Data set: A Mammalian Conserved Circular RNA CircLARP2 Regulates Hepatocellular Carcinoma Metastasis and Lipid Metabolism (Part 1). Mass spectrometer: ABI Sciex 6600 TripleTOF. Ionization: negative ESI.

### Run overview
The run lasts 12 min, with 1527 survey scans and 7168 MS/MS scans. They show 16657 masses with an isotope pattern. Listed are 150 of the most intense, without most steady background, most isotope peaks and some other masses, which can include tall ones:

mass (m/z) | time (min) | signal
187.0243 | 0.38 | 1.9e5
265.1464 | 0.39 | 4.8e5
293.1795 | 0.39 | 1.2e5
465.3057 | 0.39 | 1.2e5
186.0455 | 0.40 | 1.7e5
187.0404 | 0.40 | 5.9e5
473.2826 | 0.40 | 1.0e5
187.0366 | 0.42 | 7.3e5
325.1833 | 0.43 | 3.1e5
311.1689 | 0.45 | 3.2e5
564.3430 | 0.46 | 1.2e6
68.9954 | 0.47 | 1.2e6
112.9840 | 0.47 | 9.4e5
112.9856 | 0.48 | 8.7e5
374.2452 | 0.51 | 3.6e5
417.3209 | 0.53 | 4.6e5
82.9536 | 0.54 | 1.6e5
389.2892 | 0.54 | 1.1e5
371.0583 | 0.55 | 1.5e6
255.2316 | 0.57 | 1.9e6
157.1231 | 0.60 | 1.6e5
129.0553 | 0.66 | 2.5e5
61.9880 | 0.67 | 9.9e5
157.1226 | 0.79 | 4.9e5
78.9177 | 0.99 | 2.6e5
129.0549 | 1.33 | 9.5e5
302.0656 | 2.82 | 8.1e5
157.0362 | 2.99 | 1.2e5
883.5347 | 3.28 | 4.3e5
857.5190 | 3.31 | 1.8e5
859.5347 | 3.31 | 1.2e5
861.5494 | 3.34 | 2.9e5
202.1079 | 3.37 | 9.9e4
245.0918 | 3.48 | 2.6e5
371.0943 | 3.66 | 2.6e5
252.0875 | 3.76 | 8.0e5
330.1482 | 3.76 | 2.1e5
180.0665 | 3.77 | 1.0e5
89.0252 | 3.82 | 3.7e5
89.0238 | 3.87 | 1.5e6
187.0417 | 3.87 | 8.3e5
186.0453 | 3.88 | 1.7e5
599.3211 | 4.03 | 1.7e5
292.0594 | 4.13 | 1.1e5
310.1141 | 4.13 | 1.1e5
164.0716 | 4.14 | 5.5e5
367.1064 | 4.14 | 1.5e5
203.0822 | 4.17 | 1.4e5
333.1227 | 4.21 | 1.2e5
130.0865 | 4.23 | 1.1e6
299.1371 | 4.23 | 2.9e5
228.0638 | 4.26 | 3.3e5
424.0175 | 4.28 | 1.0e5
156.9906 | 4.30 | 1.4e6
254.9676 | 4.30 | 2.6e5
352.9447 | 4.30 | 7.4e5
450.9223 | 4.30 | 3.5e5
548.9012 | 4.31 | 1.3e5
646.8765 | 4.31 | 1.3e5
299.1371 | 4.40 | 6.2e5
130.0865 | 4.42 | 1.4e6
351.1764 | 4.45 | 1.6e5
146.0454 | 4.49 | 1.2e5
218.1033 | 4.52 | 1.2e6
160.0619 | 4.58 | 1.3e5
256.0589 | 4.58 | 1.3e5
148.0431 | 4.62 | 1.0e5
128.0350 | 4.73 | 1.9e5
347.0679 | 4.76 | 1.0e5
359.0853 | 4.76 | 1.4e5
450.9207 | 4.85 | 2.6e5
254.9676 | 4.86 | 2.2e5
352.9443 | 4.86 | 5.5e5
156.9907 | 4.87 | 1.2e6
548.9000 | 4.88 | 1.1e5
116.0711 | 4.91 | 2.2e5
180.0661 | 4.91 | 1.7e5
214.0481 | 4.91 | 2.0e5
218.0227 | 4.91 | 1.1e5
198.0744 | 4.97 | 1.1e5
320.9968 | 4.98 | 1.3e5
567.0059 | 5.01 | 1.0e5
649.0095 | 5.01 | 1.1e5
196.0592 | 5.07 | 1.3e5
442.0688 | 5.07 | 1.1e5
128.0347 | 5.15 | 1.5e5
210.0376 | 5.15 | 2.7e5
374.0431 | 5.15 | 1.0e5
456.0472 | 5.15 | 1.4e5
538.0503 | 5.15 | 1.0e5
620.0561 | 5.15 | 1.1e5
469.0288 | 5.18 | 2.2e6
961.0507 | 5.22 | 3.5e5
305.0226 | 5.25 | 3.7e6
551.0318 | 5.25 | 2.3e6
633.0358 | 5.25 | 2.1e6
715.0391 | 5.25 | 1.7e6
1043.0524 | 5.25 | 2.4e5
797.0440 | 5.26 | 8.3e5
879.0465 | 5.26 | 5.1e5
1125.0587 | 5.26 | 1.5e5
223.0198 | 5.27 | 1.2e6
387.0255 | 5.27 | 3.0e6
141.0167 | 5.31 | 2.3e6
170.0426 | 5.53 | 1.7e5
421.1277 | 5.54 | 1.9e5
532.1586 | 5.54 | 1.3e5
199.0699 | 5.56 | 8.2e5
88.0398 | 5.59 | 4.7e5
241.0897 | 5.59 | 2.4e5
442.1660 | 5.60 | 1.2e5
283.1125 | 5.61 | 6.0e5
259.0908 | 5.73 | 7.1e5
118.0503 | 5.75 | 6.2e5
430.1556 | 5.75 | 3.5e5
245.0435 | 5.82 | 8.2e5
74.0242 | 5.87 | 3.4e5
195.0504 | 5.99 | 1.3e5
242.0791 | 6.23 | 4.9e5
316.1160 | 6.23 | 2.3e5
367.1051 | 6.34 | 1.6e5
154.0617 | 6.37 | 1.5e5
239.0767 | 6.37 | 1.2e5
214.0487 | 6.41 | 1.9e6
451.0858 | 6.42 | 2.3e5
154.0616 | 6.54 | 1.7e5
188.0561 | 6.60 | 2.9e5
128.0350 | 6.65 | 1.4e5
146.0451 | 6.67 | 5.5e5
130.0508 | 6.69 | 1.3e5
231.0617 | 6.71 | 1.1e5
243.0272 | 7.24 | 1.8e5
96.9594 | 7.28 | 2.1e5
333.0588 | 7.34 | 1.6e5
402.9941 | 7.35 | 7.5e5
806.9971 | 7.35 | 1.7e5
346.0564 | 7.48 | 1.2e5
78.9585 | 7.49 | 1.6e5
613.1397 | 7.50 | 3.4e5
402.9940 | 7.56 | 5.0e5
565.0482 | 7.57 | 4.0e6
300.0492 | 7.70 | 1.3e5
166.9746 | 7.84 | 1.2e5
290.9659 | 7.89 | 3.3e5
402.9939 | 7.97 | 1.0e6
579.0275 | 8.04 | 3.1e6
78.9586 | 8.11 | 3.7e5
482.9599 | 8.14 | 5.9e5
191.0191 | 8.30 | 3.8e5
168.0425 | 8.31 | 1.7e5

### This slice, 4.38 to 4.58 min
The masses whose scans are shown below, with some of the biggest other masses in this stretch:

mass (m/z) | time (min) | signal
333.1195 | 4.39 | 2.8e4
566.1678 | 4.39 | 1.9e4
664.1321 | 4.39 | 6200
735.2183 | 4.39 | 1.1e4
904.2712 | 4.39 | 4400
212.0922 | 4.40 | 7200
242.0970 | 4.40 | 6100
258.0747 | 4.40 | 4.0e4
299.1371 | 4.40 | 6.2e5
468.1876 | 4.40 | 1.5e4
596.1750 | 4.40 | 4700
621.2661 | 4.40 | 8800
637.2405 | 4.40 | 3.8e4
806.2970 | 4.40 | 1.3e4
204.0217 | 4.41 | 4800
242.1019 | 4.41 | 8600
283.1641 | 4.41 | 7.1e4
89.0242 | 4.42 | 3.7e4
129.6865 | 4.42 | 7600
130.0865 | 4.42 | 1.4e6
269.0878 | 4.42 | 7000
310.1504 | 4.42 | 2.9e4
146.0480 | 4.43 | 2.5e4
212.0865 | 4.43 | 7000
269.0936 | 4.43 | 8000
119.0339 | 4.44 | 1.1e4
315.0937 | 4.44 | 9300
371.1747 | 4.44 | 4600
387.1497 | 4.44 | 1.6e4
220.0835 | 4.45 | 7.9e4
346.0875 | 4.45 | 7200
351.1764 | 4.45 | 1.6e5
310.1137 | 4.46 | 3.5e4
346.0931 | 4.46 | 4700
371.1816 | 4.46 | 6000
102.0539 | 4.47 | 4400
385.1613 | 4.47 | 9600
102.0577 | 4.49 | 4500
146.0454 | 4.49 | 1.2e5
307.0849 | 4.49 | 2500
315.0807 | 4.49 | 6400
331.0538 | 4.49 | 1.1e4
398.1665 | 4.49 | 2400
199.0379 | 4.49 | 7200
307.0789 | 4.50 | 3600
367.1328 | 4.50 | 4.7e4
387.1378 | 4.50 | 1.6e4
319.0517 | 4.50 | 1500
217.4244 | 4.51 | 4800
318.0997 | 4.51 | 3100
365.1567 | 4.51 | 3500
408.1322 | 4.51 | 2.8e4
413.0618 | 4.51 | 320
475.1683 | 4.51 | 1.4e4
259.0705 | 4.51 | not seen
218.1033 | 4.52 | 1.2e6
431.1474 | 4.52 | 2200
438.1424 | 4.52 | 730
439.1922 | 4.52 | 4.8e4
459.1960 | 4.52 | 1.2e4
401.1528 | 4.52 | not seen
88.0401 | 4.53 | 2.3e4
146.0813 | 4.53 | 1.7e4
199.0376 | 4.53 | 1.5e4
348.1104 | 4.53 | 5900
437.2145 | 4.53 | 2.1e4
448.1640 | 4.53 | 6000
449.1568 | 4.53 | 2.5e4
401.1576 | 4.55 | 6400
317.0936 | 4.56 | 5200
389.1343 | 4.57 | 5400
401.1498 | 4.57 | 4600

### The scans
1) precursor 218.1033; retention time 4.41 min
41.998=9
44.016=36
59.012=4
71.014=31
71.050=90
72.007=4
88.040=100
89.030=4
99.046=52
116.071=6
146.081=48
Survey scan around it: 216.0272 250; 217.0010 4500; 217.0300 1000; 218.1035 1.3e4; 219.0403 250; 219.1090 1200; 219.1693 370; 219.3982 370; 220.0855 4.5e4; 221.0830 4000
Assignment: [M-H]-, C9H17NO5, CC(C)(CO)C(O)C(=O)NCCC(=O)O, pantothenic acid [level 2].
Peak assignments: 41.998: CNO- cyanate | 71.014: C3H3O2- | 71.050: C4H7O- | 88.040: C3H6NO2- | 99.046: C5H7O2- | 116.071: C5H10NO2- | 146.081: C6H12NO3-

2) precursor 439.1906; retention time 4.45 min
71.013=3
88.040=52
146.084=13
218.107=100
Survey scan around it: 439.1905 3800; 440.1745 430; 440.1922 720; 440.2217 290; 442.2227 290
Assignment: Fragments with one fitting formula: 88.040 C3H6NO2-. Tentative formulas, best first: C21H31N2O6S- 0.10; C24H28ClN4O2- 0.08. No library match.

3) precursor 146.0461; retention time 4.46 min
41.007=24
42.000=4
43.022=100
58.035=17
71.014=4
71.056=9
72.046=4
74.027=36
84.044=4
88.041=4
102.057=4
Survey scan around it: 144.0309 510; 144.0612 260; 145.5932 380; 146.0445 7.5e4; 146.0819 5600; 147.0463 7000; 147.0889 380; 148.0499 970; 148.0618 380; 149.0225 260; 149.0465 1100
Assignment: The ion is C5H8NO4-. May be an in-source fragment. Some main peaks are unassigned, so the spectrum may be mixed.

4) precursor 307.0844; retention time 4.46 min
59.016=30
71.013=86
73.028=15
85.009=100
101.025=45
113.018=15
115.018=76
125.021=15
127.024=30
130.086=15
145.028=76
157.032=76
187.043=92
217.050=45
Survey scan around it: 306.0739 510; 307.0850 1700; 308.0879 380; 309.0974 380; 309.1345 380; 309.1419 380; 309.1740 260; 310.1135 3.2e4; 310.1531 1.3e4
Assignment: Ion formula probably C12H19O7S-. This spectrum alone may not be enough to confirm it. Confidence 0.60.
Peak assignments: 71.013: C3H3O2- | 73.028: C3H5O2- | 101.025: C4H5O3- | 157.032: C7H9O2S- | 187.043: C8H11O3S- | 217.050: C12H9O4-
Possible structures for C12H20O7S [M-H]- (probability): 11-sulfooxy-9,10-dihydrojasmonic acid, CC(CCCC1C(=O)CCC1CC(=O)O)OS(=O)(=O)O (9%) | 12-sulfooxy-9,10-dihydrojasmonic acid, O=C(O)CC1CCC(=O)C1CCCCCOS(=O)(=O)O (3%) | none of these (88%)

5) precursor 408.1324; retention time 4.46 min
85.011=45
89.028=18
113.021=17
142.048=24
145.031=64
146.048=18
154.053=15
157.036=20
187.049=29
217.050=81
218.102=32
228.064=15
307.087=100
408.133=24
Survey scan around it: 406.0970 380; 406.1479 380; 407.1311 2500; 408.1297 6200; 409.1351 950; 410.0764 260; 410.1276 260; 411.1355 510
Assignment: No confident formula. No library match.

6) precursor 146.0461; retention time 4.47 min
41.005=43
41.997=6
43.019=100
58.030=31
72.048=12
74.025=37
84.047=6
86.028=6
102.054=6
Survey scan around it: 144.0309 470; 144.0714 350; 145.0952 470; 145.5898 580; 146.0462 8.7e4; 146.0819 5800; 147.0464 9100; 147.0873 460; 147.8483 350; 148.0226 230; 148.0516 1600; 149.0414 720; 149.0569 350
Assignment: The ion is C5H8NO4-. May be an in-source fragment. Confidence 1.00.
Peak assignments: 41.997: CNO- | 43.019: C2H3O- | 58.030: C2H4NO- | 74.025: C2H4NO2- | 84.047: C4H6NO-

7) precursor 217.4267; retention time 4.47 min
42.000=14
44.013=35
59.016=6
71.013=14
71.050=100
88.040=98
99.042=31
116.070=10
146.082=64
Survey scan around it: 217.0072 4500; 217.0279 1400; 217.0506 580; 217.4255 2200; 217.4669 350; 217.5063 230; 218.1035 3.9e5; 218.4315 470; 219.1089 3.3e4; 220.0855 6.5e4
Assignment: No confident formula. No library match. The spectrum may be mixed.

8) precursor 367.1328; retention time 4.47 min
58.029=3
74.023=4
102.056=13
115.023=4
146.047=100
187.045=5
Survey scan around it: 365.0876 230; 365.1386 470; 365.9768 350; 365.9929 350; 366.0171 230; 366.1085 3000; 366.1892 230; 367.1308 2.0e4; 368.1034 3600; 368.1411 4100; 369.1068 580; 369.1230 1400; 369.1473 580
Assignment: Fragments with one fitting formula: 102.056 C4H8NO2-. Tentative formulas, best first: C17H23N2O5S- 0.31. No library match.

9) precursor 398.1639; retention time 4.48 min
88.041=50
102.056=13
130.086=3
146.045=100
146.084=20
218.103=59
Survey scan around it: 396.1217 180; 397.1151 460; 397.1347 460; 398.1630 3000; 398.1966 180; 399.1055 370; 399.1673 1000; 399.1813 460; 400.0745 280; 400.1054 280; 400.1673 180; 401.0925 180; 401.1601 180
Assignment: Fragments with one fitting formula: 102.056 C4H8NO2-, 88.041 C3H6NO2-. No confident formula. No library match.

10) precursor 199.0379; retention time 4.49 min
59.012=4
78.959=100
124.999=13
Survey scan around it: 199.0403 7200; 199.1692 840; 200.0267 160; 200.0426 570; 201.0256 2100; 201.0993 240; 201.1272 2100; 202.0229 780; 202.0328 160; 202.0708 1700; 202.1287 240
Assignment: The ion is C5H12O6P-. A better scan would help confirm this. Confidence 0.97.
Peak assignments: 78.959: O3P-

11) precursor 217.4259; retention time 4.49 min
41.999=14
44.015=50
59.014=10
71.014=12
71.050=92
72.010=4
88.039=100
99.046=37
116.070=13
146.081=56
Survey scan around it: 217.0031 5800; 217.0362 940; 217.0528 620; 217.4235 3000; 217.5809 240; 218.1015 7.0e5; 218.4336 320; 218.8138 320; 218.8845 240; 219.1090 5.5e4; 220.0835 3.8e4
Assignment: No confident formula. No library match. The spectrum may be mixed.

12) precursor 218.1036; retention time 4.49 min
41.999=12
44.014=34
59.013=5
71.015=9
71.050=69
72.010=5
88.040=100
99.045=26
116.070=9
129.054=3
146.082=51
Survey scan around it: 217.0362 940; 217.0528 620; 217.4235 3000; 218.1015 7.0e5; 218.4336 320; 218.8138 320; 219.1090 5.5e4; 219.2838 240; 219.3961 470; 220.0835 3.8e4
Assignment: Putatively pantothenic acid (C9H17NO5, [M-H]-): CC(C)(CO)C(O)C(=O)NCCC(=O)O.
Peak assignments: 41.999: CNO- cyanate | 44.014: CH2NO- | 59.013: C2H3O2- acetate or sugar cross-ring ion | 71.050: C4H7O- | 72.010: C2H2NO2- | 88.040: C3H6NO2- | 99.045: C5H7O2- | 129.054: C6H9O3- | 146.082: C6H12NO3-

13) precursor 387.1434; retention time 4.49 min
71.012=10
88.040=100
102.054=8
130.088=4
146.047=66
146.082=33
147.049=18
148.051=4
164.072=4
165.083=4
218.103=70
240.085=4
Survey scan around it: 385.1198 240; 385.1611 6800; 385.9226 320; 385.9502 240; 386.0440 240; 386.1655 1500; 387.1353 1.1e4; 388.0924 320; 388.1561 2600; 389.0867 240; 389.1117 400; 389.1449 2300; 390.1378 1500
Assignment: Fragments with one fitting formula: 146.082 C6H12NO3-, 88.040 C3H6NO2-. No confident formula. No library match.

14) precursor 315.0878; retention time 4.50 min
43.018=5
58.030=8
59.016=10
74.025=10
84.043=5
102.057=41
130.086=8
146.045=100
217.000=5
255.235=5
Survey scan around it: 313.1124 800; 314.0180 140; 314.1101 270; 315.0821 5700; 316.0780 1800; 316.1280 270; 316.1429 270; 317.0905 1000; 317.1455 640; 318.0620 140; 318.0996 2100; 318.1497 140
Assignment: Fragments with one fitting formula: 102.057 C4H8NO2-, 74.025 C2H4NO2-, 58.030 C2H4NO-, 43.018 C2H3O-. No confident formula. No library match.

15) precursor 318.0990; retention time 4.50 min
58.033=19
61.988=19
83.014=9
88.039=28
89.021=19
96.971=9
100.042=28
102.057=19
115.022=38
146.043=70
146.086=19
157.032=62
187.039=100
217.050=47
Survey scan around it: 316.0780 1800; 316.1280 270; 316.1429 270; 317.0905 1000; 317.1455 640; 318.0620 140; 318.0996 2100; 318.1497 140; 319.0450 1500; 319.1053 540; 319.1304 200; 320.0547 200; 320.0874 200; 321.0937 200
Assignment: Fragments with one fitting formula: 102.057 C4H8NO2-, 100.042 C4H6NO2-, 88.039 C3H6NO2-, 83.014 C4H3O2-. No confident formula. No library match.

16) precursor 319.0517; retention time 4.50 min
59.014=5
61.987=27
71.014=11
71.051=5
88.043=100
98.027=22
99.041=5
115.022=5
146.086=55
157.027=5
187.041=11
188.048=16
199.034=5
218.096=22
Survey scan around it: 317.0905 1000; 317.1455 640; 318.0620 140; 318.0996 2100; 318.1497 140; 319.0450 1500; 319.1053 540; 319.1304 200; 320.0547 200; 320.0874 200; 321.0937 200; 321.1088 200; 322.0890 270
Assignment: Fragments with one fitting formula: 71.014 C3H3O2-, 59.014 C2H3O2-. No confident formula. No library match.

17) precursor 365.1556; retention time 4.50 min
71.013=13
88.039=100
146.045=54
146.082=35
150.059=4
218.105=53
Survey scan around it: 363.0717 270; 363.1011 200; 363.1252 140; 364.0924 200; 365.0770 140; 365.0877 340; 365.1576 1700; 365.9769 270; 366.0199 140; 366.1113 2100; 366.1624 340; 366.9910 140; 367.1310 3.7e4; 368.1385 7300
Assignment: Fragments with one fitting formula: 146.082 C6H12NO3-, 88.039 C3H6NO2-, 71.013 C3H3O2-. No confident formula. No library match.

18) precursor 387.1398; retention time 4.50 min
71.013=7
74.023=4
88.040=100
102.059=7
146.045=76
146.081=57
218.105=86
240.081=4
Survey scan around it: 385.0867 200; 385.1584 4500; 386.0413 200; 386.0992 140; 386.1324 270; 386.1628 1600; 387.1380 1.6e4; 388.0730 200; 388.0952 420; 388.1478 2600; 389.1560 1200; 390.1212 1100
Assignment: Fragments with one fitting formula: 146.081 C6H12NO3-, 88.040 C3H6NO2-, 71.013 C3H3O2-. No confident formula. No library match.

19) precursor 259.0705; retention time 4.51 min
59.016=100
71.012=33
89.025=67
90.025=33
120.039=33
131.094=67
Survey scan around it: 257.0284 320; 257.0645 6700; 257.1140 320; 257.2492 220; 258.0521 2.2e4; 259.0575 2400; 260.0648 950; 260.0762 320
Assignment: Ion formula probably C6H16N2O7P-. Another ion of the same compound would help confirm this. Some main peaks are unassigned, so the spectrum may be mixed.

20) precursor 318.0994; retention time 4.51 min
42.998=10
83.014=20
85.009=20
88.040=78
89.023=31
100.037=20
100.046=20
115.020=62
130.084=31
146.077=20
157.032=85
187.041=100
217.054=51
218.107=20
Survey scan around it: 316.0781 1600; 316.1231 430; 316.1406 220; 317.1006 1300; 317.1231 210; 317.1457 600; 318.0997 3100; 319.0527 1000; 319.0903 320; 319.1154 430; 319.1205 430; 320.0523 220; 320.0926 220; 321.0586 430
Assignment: Losses from the precursor: C8H13NO5 to 115.020. Fragments with one fitting formula: 88.040 C3H6NO2-, 83.014 C4H3O2-. No confident formula. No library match.

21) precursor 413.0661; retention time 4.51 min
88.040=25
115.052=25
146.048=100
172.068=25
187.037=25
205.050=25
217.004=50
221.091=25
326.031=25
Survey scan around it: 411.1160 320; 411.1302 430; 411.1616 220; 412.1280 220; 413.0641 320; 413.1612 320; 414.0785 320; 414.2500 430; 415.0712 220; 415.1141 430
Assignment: Tentative formulas, best first: C16H17N2O9S- 0.56. The first would be C16H18N2O9S as [M-H]-. Under C16H17N2O9S-: peaks explained: 205.050 C11H9O4-, 187.037 C6H7N2O5-, 115.052 C4H7N2O2-, 88.040 C3H6NO2-. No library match.

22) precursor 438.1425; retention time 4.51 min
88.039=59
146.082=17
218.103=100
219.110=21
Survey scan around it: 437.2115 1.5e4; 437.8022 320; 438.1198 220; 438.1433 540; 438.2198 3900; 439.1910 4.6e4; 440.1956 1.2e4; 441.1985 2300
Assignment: Fragments with one fitting formula: 146.082 C6H12NO3-, 88.039 C3H6NO2-. No confident formula. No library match. The spectrum may be mixed.

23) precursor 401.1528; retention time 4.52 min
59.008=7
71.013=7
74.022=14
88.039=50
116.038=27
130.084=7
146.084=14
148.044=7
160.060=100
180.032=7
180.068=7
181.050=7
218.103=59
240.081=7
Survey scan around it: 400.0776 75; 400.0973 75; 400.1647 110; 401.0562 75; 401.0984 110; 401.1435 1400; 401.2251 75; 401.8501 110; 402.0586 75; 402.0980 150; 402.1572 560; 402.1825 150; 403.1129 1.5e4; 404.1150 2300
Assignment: Fragments with one fitting formula: 88.039 C3H6NO2-, 71.013 C3H3O2-. No confident formula. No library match.

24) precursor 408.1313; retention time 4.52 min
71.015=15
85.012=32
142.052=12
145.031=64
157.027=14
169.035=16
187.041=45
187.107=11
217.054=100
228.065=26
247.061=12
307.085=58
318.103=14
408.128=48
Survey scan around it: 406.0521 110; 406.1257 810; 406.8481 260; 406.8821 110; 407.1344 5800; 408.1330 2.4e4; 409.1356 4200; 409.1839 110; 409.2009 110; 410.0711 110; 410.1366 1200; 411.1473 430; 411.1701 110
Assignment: Losses from the precursor: C6H12O6 to 228.065. No confident formula. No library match.

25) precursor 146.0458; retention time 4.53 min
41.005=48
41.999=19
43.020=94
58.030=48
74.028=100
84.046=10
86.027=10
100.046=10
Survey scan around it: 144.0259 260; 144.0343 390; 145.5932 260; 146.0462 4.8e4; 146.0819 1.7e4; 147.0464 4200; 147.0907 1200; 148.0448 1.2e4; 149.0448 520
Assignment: The ion is C5H8NO4-. May be an in-source fragment. Some main peaks are unassigned, so the spectrum may be mixed.

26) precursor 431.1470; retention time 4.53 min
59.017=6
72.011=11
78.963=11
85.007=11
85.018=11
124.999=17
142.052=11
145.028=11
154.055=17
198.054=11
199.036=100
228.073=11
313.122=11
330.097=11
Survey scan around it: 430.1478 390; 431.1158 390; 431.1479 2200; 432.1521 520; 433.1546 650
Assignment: No confident formula. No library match.

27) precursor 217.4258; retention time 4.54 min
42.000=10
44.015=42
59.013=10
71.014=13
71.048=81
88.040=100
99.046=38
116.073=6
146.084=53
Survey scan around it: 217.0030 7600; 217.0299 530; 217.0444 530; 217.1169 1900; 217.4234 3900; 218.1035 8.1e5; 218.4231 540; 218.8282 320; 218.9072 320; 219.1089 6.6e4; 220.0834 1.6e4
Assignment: No confident formula. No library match. The spectrum may be mixed.

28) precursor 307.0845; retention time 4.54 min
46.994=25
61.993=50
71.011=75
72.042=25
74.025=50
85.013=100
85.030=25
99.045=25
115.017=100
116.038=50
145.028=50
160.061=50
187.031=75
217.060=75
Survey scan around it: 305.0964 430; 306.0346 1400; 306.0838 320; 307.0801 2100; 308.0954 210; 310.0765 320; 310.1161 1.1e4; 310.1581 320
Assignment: Fragments with one fitting formula: 85.030 C4H5O2-, 74.025 C2H4NO2-. No confident formula. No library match.

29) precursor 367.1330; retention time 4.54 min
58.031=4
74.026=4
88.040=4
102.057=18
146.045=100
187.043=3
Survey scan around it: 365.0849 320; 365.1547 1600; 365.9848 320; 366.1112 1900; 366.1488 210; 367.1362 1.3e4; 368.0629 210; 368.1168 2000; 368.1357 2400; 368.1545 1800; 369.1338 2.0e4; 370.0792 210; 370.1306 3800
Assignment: Fragments with one fitting formula: 102.057 C4H8NO2-. Tentative formulas, best first: C17H23N2O5S- 0.34. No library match.

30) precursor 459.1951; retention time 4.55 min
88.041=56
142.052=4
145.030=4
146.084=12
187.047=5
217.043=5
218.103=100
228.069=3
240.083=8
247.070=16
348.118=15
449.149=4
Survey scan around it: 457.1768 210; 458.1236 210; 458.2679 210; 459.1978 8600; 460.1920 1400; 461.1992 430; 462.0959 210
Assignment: Elutes with scan 1, and together they fit one molecule, C9H17NO5, as [M-H]- there and [2M+Na-2H]- here. So this ion is probably C18H32N2NaO10-.
Peak assignments: 88.041: C3H6NO2- | 142.052: C6H8NO3- | 145.030: C9H5O2- | 187.047: C4H11O8- | 217.043: C5H10N2NaO6-

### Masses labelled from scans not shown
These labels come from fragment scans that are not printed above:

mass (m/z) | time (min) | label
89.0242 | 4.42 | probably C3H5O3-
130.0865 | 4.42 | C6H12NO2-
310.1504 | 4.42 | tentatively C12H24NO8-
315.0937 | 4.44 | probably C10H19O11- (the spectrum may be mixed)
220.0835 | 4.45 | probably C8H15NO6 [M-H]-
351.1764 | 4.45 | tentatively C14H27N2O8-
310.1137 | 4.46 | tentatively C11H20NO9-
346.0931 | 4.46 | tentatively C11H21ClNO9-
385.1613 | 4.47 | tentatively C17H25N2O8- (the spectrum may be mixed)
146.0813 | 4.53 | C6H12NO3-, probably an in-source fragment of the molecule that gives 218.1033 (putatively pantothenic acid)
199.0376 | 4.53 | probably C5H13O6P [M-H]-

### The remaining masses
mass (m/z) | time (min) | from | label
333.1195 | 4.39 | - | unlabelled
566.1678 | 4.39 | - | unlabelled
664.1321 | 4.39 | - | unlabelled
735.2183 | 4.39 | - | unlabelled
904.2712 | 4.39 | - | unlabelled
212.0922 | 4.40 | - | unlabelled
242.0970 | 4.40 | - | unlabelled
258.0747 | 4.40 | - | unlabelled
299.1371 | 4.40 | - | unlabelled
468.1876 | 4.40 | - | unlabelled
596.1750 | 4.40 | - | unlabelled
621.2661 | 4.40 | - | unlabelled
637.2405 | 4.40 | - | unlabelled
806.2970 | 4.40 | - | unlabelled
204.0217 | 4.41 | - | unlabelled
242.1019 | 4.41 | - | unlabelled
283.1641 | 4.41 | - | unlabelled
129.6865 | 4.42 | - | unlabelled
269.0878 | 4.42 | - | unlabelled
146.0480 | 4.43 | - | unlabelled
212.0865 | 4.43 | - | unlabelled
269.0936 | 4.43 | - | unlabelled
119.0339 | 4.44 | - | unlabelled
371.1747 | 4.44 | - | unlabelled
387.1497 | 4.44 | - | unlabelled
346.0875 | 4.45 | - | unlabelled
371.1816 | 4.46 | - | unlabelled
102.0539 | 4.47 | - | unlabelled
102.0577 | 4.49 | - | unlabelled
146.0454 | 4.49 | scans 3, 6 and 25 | probably C5H8NO4- (the spectrum may be mixed)
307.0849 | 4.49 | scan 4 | tentatively C12H19O7S-
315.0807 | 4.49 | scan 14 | unlabelled
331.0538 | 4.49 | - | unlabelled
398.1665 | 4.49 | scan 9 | unlabelled
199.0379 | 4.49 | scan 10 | probably C5H12O6P-
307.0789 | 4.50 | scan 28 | unlabelled
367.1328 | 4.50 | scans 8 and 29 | unlabelled
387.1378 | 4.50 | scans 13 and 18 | unlabelled
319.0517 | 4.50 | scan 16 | unlabelled
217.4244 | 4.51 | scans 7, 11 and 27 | unlabelled
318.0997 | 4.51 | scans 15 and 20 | unlabelled
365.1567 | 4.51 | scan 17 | unlabelled
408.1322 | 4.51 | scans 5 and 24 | unlabelled
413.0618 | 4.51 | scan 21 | unlabelled
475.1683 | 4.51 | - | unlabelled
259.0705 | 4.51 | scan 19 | tentatively C6H16N2O7P- (the spectrum may be mixed) (not in the survey scan, so doubtful)
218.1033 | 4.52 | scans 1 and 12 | putatively pantothenic acid, C9H17NO5 [M-H]-
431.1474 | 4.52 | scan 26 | unlabelled
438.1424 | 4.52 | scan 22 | unlabelled
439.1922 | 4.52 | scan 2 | unlabelled
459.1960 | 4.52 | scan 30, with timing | probably [2M+Na-2H]- of the molecule that gives 218.1033 (putatively pantothenic acid)
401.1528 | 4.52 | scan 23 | unlabelled
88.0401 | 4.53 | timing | probably an in-source fragment of the molecule that gives 218.1033 (putatively pantothenic acid)
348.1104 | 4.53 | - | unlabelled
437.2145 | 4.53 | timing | probably [2M-H]- of the molecule that gives 218.1033 (putatively pantothenic acid)
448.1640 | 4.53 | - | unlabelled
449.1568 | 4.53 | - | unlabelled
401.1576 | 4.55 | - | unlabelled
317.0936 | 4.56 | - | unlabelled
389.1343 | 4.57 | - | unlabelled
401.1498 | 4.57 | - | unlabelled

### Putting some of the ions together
- At 4.52 min, 5 masses probably come from one molecule, putatively pantothenic acid (C9H17NO5): 218.1033 [M-H]-, 437.2145 [2M-H]-, 459.1960 [2M+Na-2H]-, 88.0401 fragment and 146.0813 fragment.